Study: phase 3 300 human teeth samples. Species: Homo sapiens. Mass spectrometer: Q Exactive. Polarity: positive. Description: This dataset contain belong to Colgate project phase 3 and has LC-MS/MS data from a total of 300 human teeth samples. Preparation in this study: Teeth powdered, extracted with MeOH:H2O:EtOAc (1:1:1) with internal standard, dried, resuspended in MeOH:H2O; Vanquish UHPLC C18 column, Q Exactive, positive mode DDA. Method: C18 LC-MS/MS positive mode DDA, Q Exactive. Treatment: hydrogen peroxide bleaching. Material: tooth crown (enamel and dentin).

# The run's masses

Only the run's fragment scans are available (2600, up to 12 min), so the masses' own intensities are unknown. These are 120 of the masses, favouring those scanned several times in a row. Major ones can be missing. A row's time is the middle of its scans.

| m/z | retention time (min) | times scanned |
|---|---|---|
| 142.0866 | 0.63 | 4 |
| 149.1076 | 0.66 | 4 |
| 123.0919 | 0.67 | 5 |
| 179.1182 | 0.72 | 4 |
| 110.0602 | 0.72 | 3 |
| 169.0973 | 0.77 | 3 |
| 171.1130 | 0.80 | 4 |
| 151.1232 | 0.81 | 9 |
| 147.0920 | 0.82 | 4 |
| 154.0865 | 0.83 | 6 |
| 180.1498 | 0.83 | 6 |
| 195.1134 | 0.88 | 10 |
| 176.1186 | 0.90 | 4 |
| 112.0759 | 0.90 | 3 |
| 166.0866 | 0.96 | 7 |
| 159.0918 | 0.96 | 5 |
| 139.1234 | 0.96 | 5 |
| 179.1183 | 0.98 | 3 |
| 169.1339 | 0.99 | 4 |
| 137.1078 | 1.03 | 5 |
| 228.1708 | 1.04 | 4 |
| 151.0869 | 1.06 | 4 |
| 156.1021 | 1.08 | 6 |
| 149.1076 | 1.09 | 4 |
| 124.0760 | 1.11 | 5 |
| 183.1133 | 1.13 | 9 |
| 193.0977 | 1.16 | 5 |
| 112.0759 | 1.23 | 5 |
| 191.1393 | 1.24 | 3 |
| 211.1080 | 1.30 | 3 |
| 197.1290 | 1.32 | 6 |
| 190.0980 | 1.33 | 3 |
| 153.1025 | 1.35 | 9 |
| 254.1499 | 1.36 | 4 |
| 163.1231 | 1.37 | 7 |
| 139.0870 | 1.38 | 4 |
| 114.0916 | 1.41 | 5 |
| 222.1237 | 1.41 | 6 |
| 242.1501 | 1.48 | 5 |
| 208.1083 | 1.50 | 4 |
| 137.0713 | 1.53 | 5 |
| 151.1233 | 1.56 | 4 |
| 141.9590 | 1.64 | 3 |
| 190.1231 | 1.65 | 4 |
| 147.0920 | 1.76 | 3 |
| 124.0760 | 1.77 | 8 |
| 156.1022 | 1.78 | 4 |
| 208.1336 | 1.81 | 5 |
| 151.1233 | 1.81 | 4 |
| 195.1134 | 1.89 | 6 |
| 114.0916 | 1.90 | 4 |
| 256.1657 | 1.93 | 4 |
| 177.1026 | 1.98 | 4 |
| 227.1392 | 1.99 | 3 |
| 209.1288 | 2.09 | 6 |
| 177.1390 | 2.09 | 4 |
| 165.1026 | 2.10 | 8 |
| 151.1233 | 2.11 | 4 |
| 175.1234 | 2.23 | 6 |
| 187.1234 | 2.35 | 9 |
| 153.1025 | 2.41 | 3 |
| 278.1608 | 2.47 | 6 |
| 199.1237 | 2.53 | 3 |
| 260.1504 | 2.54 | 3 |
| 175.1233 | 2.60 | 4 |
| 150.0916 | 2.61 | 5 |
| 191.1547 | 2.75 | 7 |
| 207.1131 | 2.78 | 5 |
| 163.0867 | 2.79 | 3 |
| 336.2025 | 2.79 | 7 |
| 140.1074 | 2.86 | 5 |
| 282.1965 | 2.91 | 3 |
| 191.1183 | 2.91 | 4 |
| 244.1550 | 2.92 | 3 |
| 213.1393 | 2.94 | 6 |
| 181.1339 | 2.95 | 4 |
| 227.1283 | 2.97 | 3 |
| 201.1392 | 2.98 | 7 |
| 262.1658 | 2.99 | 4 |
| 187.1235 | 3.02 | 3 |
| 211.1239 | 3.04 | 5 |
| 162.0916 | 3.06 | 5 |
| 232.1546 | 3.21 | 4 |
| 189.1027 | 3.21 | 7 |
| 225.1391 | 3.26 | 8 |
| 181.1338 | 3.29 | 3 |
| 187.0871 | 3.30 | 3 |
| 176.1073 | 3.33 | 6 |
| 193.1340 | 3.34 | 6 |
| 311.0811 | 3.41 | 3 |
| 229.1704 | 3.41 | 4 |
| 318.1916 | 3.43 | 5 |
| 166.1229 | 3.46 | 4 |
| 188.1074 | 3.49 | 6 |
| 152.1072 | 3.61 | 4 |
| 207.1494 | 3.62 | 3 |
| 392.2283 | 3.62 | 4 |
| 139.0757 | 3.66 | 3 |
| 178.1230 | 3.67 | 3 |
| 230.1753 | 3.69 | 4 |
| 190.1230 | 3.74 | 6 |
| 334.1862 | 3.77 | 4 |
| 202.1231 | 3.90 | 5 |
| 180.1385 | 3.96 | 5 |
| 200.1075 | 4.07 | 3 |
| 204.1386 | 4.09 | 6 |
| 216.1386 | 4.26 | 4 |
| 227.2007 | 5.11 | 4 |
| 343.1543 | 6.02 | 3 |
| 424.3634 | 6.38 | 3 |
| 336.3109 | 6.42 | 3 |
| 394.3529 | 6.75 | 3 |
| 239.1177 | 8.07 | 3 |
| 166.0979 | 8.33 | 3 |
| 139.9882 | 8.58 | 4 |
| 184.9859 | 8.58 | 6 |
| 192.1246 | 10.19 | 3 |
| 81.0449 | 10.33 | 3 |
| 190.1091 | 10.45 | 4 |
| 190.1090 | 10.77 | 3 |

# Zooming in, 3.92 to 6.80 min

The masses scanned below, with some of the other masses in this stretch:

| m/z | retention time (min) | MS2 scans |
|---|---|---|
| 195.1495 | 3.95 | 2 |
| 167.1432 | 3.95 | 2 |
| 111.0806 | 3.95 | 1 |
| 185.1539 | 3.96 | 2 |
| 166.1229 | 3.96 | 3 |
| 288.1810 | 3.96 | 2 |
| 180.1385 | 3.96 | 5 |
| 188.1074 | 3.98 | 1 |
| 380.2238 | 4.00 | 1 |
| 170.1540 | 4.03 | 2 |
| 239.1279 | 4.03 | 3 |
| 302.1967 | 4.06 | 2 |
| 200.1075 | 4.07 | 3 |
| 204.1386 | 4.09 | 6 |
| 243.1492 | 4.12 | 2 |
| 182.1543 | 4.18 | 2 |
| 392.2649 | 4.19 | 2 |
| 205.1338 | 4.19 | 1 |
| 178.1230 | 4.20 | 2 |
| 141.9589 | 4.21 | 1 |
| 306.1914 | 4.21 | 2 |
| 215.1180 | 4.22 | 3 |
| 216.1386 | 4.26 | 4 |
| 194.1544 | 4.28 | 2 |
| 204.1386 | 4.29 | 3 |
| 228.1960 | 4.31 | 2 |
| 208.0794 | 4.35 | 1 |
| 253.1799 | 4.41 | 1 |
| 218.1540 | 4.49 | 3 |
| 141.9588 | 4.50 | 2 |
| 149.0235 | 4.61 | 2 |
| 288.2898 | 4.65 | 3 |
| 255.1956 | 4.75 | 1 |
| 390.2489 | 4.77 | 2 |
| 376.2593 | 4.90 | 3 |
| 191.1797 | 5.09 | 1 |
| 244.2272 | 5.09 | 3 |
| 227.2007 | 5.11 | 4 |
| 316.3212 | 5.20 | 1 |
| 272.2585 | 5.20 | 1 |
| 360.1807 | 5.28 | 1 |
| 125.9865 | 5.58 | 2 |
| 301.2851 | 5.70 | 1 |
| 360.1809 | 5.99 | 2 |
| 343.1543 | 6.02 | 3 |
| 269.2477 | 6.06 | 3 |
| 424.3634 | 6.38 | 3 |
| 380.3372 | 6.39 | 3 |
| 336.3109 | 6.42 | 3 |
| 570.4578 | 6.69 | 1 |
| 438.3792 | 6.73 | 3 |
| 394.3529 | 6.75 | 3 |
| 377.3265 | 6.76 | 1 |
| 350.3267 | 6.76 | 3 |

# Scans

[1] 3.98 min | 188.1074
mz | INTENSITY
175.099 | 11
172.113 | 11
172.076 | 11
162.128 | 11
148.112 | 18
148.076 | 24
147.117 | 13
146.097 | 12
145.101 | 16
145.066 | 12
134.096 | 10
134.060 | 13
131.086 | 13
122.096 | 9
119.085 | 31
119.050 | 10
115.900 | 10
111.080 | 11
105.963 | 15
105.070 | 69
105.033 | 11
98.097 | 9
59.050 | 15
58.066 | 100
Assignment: The ion is C12H14NO+.
Assigned peaks: 58.066 C3H8N+; 59.050 C3H7O+; 105.033 C7H5O+; 105.070 C8H9+; 111.080 C7H11O+; 119.050 C8H7O+; 119.085 C9H11+; 122.096 C8H12N+; 131.086 C10H11+; 134.060 C8H8NO+; 134.096 C9H12N+; 145.066 C10H9O+; 145.101 C11H13+; 146.097 C10H12N+; 148.076 C9H10NO+; 172.076 C11H10NO+; 175.099 C11H13NO+•

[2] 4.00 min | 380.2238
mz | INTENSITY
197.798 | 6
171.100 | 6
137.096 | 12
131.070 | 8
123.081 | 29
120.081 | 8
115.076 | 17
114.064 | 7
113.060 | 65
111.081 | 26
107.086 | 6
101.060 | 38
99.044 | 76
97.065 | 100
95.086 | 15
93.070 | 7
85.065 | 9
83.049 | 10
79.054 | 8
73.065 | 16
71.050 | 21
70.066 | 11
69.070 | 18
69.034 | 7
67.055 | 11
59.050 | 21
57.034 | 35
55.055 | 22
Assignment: Low-mass fragments fit 137.096 C9H13O+, 123.081 C8H11O+, 120.081 C8H10N+, 115.076 C6H11O2+, 113.060 C6H9O2+, 111.081 C7H11O+, 107.086 C8H11+, 101.060 C5H9O2+, 99.044 C5H7O2+, 97.065 C6H9O+, 95.086 C7H11+, 93.070 C7H9+, 85.065 C5H9O+, 83.049 C5H7O+, 79.054 C6H7+, 73.065 C4H9O+, 71.050 C4H7O+, 70.066 C4H8N+, 69.070 C5H9+, 69.034 C4H5O+, 67.055 C5H7+, 59.050 C3H7O+, 57.034 C3H5O+, 55.055 C4H7+.

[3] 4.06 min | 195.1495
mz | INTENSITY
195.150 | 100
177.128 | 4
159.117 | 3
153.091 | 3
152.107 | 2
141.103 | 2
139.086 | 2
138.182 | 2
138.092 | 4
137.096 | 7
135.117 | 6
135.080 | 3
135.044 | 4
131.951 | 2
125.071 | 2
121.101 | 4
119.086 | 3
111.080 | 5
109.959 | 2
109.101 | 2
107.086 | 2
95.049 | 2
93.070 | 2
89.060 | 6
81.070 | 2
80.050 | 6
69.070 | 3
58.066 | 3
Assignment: Best ion formula, uncertain: C11H19N2O+.
Assigned peaks: 58.066 C3H8N+; 69.070 C5H9+; 80.050 C5H6N+; 81.070 C6H9+; 93.070 C7H9+; 95.049 C6H7O+; 107.086 C8H11+; 109.101 C8H13+; 111.080 C7H11O+; 119.086 C9H11+; 121.101 C9H13+; 125.071 C6H9N2O+; 135.080 C9H11O+; 135.117 C10H15+; 137.096 C9H13O+; 138.092 C8H12NO+; 139.086 C7H11N2O+; 141.103 C7H13N2O+; 152.107 C9H14NO+; 195.150 C11H19N2O+ precursor

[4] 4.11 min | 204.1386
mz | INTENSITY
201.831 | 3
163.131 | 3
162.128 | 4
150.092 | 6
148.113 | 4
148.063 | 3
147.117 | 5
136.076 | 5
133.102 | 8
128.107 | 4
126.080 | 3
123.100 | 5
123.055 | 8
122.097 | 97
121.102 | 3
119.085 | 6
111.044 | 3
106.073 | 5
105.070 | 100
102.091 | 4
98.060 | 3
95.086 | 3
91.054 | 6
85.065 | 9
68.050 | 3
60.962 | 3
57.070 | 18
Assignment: The ion is C13H18NO+.
Assigned peaks: 57.070 C4H9+; 85.065 C5H9O+; 91.054 C7H7+; 105.070 C8H9+; 119.085 C9H11+; 122.097 C8H12N+; 133.102 C10H13+; 136.076 C8H10NO+; 147.117 C11H15+; 148.113 C10H14N+; 150.092 C9H12NO+; 162.128 C11H16N+

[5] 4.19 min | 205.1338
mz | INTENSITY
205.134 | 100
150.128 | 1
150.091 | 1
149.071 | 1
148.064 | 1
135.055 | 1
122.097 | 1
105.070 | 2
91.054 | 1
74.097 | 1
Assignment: Ion C12H17N2O+, likely [M+H]+ of C12H16N2O; structure open.
Assigned peaks: 74.097 C4H12N+; 91.054 C7H7+; 105.070 C8H9+; 122.097 C8H12N+; 135.055 C7H7N2O+; 148.064 C8H8N2O+•; 149.071 C8H9N2O+; 150.091 C9H12NO+; 150.128 C10H16N+; 205.134 C12H17N2O+ precursor

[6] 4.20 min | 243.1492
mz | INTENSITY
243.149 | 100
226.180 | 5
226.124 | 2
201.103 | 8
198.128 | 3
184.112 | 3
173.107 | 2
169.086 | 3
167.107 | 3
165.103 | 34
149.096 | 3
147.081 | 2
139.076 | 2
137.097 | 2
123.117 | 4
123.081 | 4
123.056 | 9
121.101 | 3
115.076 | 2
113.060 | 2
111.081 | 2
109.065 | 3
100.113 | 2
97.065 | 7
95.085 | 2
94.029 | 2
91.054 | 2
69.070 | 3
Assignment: Ion C15H19N2O+, likely [M+H]+ of C15H18N2O; structure open.
Assigned peaks: 69.070 C5H9+; 91.054 C7H7+; 94.029 C5H4NO+; 95.085 C7H11+; 97.065 C6H9O+; 100.113 C6H14N+; 109.065 C7H9O+; 111.081 C7H11O+; 121.101 C9H13+; 123.056 C6H7N2O+; 123.081 C8H11O+; 123.117 C9H15+; 137.097 C9H13O+; 147.081 C10H11O+; 149.096 C10H13O+; 165.103 C9H13N2O+; 184.112 C13H14N+; 198.128 C14H16N+; 201.103 C12H13N2O+; 226.124 C15H16NO+; 243.149 C15H19N2O+ precursor

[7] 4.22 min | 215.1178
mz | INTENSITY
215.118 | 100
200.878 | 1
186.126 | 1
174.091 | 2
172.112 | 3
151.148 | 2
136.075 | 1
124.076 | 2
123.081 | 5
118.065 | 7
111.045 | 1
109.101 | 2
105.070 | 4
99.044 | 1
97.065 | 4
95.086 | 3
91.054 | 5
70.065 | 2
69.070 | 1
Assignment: Ion C13H15N2O+, likely [M+H]+ of C13H14N2O; structure open.
Candidates for C13H14N2O [M+H]+, with the chance of each: 4-benzylidene-2-propan-2-yl-1H-imidazol-5-one, CC(C)C1=NC(=Cc2ccccc2)C(=O)N1 17%; 4-benzylidene-2-propyl-1H-imidazol-5-one, CCCC1=NC(=Cc2ccccc2)C(=O)N1 6%; none of these 77%
Assigned peaks: 69.070 C5H9+; 70.065 C4H8N+; 91.054 C7H7+; 95.086 C7H11+; 97.065 C6H9O+; 105.070 C8H9+; 118.065 C8H8N+; 123.081 C8H11O+; 124.076 C7H10NO+; 136.075 C8H10NO+; 172.112 C12H14N+; 174.091 C11H12NO+; 215.118 C13H15N2O+ precursor

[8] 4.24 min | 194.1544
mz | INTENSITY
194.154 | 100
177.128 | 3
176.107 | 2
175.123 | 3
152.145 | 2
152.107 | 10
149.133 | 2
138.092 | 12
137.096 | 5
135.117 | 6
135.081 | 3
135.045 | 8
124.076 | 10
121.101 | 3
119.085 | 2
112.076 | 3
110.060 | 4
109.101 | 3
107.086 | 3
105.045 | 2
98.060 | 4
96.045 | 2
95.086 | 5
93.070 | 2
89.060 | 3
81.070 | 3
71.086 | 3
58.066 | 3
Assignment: Ion C12H20NO+, likely [M+H]+ of C12H19NO; structure open.
Candidates for C12H19NO [M+H]+, with the chance of each: 1,10,10-trimethyl-3-azatricyclo[5.2.1.02,6]decan-4-one, CC1(C)C2CCC1(C)C1NC(=O)CC21 14%; none of these 86%
Assigned peaks: 58.066 C3H8N+; 71.086 C5H11+; 81.070 C6H9+; 93.070 C7H9+; 95.086 C7H11+; 96.045 C5H6NO+; 98.060 C5H8NO+; 107.086 C8H11+; 109.101 C8H13+; 110.060 C6H8NO+; 112.076 C6H10NO+; 119.085 C9H11+; 121.101 C9H13+; 124.076 C7H10NO+; 135.081 C9H11O+; 135.117 C10H15+; 137.096 C9H13O+; 138.092 C8H12NO+; 149.133 C11H17+; 152.107 C9H14NO+; 152.145 C10H18N+; 177.128 C12H17O+; 194.154 C12H20NO+ precursor

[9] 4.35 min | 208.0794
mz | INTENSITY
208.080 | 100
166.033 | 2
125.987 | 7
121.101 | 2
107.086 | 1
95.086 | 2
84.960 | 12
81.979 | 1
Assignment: Mass differences fit C3H6 to 166.033. Low-mass fragments fit 121.101 C9H13+, 107.086 C8H11+, 95.086 C7H11+.

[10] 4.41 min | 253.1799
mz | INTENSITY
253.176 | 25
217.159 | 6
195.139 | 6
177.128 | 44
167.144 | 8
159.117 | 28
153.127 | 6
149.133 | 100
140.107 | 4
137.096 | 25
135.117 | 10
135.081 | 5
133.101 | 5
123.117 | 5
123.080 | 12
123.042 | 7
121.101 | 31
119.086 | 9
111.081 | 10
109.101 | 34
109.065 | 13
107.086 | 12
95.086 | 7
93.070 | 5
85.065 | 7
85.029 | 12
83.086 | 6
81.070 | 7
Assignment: Level 3: related to the [M+H-H2O]+ ion of 5-(6-Methyl-6-hydroxyheptyl)furan-2(5H)-one, CC(C)(O)CCCCCC1C=CC(=O)O1, with +C3H6O (+58.0419 Da). That gives C15H25O3+. The link is tentative.
Assigned peaks: 81.070 C6H9+; 83.086 C6H11+; 93.070 C7H9+; 95.086 C7H11+; 107.086 C8H11+; 109.065 C7H9O+; 109.101 C8H13+; 111.081 C7H11O+; 119.086 C9H11+; 121.101 C9H13+; 123.117 C9H15+; 133.101 C10H13+; 135.081 C9H11O+; 135.117 C10H15+; 137.096 C9H13O+; 149.133 C11H17+; 153.127 C10H17O+; 159.117 C12H15+; 167.144 C11H19O+; 177.128 C12H17O+; 195.139 C12H19O2+; 217.159 C15H21O+

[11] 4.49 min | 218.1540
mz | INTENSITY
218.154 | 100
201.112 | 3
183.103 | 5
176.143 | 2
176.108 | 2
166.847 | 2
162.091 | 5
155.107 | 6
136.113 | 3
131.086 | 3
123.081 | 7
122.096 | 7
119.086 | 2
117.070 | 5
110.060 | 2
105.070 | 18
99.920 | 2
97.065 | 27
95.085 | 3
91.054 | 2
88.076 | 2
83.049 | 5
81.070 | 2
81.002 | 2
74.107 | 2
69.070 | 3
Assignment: Ion C14H20NO+, likely [M+H]+ of C14H19NO; structure open.
Candidates for C14H19NO [M+H]+, with the chance of each: CCCC=CC(=O)NCCc1ccccc1 (in silico) 11%; none of these 89%
Assigned peaks: 69.070 C5H9+; 81.070 C6H9+; 83.049 C5H7O+; 88.076 C4H10NO+; 91.054 C7H7+; 95.085 C7H11+; 97.065 C6H9O+; 105.070 C8H9+; 110.060 C6H8NO+; 117.070 C9H9+; 119.086 C9H11+; 122.096 C8H12N+; 123.081 C8H11O+; 131.086 C10H11+; 136.113 C9H14N+; 162.091 C10H12NO+; 176.108 C11H14NO+; 176.143 C12H18N+; 218.154 C14H20NO+ precursor

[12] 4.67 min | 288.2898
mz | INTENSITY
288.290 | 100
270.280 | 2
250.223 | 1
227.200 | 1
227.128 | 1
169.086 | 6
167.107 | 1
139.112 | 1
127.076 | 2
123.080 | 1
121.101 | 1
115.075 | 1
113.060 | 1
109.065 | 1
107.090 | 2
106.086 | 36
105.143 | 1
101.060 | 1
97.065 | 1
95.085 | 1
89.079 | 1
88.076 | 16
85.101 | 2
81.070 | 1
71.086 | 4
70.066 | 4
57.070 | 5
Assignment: The ion is C17H38NO2+.
Assigned peaks: 57.070 C4H9+; 71.086 C5H11+; 85.101 C6H13+; 270.280 C17H36NO+; 288.290 C17H38NO2+ precursor

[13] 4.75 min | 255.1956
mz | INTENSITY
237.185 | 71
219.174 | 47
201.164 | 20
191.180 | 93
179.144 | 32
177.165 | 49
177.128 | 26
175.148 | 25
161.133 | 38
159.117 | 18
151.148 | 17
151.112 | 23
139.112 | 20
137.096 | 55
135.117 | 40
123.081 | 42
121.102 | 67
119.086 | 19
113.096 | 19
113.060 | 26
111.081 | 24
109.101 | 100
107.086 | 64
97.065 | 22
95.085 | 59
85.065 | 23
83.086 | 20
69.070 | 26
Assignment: Level 3: related to the [M+H]+ ion of 7-methylidene-10-oxo-4-propan-2-ylundec-5-enoic acid, C=C(C=CC(CCC(=O)O)C(C)C)CCC(C)=O, with +H2 (+2.0157 Da). Formula C15H26O3, [M+H]+. The scaffold is a hypothesis.
Assigned peaks: 69.070 C5H9+; 83.086 C6H11+; 85.065 C5H9O+; 95.085 C7H11+; 97.065 C6H9O+; 107.086 C8H11+; 109.101 C8H13+; 111.081 C7H11O+; 113.096 C7H13O+; 119.086 C9H11+; 121.102 C9H13+; 123.081 C8H11O+; 135.117 C10H15+; 137.096 C9H13O+; 139.112 C9H15O+; 151.148 C11H19+; 159.117 C12H15+; 161.133 C12H17+; 175.148 C13H19+; 177.128 C12H17O+; 177.165 C13H21+; 179.144 C12H19O+; 191.180 C14H23+; 201.164 C15H21+; 219.174 C15H23O+; 237.185 C15H25O2+

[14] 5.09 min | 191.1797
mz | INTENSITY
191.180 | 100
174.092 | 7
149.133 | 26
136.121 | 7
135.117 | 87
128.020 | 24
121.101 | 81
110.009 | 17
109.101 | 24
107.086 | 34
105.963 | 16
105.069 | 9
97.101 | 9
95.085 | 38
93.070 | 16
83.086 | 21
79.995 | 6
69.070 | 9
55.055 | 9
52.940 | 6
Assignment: The ion is C14H23+.
Assigned peaks: 55.055 C4H7+; 69.070 C5H9+; 83.086 C6H11+; 93.070 C7H9+; 95.085 C7H11+; 97.101 C7H13+; 107.086 C8H11+; 109.101 C8H13+; 121.101 C9H13+; 135.117 C10H15+; 149.133 C11H17+; 191.180 C14H23+ precursor

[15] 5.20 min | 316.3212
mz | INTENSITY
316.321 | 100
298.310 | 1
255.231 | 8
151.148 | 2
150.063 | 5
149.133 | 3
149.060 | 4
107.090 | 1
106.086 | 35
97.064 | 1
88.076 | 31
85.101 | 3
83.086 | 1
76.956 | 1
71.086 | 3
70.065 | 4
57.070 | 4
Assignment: The ion is C19H42NO2+.
Assigned peaks: 57.070 C4H9+; 71.086 C5H11+; 85.101 C6H13+; 149.133 C11H17+; 151.148 C11H19+; 316.321 C19H42NO2+ precursor

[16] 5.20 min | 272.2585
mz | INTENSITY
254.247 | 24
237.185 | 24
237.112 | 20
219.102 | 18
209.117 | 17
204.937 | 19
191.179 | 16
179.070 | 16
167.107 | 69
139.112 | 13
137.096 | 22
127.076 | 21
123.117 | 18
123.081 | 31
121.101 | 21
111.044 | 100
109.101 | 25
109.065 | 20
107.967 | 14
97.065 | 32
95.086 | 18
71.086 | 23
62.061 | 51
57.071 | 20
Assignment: Level 3: NAE 14:0 | C16H33NO2 | [M+H]+.
Assigned peaks: 57.071 C4H9+; 62.061 C2H8NO+; 71.086 C5H11+; 95.086 C7H11+; 97.065 C6H9O+; 109.065 C7H9O+; 109.101 C8H13+; 121.101 C9H13+; 123.081 C8H11O+; 123.117 C9H15+; 127.076 C7H11O2+; 137.096 C9H13O+; 139.112 C9H15O+; 191.179 C14H23+; 254.247 C16H32NO+

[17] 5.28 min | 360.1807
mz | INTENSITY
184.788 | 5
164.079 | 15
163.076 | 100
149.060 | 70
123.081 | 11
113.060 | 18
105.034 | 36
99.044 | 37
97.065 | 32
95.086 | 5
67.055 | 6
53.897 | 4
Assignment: The ion is C20H26NO5+. Class: Benzene and substituted derivatives.
Assigned peaks: 67.055 C5H7+; 95.086 C7H11+; 97.065 C6H9O+; 99.044 C5H7O2+; 105.034 C7H5O+; 113.060 C6H9O2+; 123.081 C8H11O+; 149.060 C9H9O2+; 163.076 C10H11O2+

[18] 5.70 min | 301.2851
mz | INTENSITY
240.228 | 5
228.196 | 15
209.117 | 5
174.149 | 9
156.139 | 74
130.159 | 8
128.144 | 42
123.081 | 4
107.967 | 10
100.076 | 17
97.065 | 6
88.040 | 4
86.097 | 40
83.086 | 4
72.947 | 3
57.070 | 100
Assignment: Ion C17H37N2O2+, likely [M+H]+ of C17H36N2O2; structure open.
Assigned peaks: 57.070 C4H9+; 83.086 C6H11+; 86.097 C5H12N+; 97.065 C6H9O+; 100.076 C5H10NO+; 123.081 C8H11O+; 128.144 C8H18N+; 130.159 C8H20N+; 156.139 C9H18NO+; 174.149 C9H20NO2+; 228.196 C13H26NO2+

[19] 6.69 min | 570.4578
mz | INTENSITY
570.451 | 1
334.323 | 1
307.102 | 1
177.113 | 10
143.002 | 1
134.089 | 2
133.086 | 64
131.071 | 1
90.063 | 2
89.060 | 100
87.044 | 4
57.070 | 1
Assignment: Ion C29H64NO9+, likely [M+NH4]+ of C29H60O9; structure open. Class: Organooxygen compounds.
Candidates for C29H60O9 [M+NH4]+, with the chance of each: CCCCCCCCCCCC(C)OCCOCCOCCOCCOCCOCCOCCOCCO 26%; CCCCCCCCCCCCCOCCOCCOCCOCCOCCOCCOCCOCCO 14%; CCCCCCCCCCC(CC)OCCOCCOCCOCCOCCOCCOCCOCCO (in silico) 4%; CCCCCCC(CCCCCC)OCCOCCOCCOCCOCCOCCOCCOCCO (in silico) 3%; none of these 53%
Assigned peaks: 89.060 C4H9O2+; 133.086 C6H13O3+; 177.113 C8H17O4+

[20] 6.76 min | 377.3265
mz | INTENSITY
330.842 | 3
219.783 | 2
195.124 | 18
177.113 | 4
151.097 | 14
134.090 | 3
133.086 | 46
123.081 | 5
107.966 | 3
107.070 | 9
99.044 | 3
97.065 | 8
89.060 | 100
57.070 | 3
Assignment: Ion C21H45O5+, likely [M+H]+ of C21H44O5; structure open. Class: Organooxygen compounds.
Candidates for C21H44O5 [M+H]+, with the chance of each: 2-[2-[2-(2-tridecoxyethoxy)ethoxy]ethoxy]ethanol, CCCCCCCCCCCCCOCCOCCOCCOCCO 42%; none of these 58%
Assigned peaks: 97.065 C6H9O+; 107.070 C4H11O3+; 123.081 C8H11O+; 151.097 C6H15O4+; 195.124 C8H19O5+

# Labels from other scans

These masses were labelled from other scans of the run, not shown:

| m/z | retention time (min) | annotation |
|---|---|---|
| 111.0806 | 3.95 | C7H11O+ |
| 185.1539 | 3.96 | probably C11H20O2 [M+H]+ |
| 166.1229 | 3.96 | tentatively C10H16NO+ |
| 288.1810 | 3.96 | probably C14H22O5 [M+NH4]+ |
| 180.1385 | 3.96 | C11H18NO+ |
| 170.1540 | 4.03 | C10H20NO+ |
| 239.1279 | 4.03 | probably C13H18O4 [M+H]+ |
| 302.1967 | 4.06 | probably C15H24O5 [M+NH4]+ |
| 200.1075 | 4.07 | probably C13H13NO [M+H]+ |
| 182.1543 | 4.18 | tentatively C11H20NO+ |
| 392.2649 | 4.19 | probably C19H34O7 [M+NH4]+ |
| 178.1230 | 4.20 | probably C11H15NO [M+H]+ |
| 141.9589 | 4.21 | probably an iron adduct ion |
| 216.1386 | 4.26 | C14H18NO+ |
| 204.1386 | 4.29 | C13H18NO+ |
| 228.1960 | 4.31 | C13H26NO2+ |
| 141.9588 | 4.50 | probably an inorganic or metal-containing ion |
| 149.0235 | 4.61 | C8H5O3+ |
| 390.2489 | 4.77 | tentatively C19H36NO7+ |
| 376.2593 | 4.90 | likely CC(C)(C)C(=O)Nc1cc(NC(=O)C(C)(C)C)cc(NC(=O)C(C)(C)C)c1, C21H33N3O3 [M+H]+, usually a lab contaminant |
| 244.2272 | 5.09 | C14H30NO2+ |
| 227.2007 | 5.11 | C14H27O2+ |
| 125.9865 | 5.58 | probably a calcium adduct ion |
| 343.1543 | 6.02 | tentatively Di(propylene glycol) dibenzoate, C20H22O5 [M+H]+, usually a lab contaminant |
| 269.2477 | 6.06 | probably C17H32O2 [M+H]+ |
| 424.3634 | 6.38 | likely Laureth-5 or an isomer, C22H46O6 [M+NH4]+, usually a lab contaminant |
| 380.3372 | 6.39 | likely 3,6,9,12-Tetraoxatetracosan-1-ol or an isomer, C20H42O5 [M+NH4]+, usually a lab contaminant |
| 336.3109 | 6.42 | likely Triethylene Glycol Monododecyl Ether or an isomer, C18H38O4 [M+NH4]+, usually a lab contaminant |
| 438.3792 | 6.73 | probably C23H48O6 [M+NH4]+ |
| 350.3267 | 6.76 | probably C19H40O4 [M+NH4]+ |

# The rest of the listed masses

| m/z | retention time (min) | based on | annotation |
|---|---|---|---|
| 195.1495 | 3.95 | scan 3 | tentatively C11H19N2O+ |
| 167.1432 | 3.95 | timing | probably [M+H-H2O]+ of the molecule that gives 185.1539 (C11H20O2) |
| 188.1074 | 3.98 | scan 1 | C12H14NO+ |
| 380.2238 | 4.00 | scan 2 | not assigned |
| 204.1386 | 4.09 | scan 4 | C13H18NO+ |
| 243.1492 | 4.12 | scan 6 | probably C15H18N2O [M+H]+ |
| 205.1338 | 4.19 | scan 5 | probably C12H16N2O [M+H]+ |
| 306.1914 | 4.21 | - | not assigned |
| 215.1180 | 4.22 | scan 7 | probably C13H14N2O [M+H]+ |
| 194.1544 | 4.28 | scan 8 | probably C12H19NO [M+H]+ |
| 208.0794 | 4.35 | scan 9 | not assigned |
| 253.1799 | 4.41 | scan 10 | C15H25O3+ |
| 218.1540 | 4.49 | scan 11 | probably C14H19NO [M+H]+ |
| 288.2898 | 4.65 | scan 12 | C17H38NO2+ |
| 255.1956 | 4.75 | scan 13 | probably C15H26O3 [M+H]+ |
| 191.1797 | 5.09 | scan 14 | C14H23+ |
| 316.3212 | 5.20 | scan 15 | C19H42NO2+ |
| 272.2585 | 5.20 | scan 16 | NAE 14:0, C16H33NO2 [M+H]+ |
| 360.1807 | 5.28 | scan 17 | C20H26NO5+ |
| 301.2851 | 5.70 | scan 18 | probably C17H36N2O2 [M+H]+ |
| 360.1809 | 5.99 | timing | probably [M+NH4]+ of the molecule that gives 343.1543 (tentatively Di(propylene glycol) dibenzoate), usually a lab contaminant |
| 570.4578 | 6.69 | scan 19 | probably C29H60O9 [M+NH4]+ |
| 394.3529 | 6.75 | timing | probably [M+NH4]+ of the molecule that gives 377.3265 (C21H44O5) |
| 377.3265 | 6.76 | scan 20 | probably C21H44O5 [M+H]+ |

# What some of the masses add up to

- At 3.96 min, 2 masses probably come from one molecule, C11H20O2: 185.1539 [M+H]+ and 167.1432 [M+H-H2O]+.
- At 6.02 min, 2 masses probably come from one molecule, tentatively Di(propylene glycol) dibenzoate (C20H22O5), usually a lab contaminant: 343.1543 [M+H]+ and 360.1809 [M+NH4]+.
- At 6.76 min, 2 masses probably come from one molecule, C21H44O5: 377.3265 [M+H]+ and 394.3529 [M+NH4]+.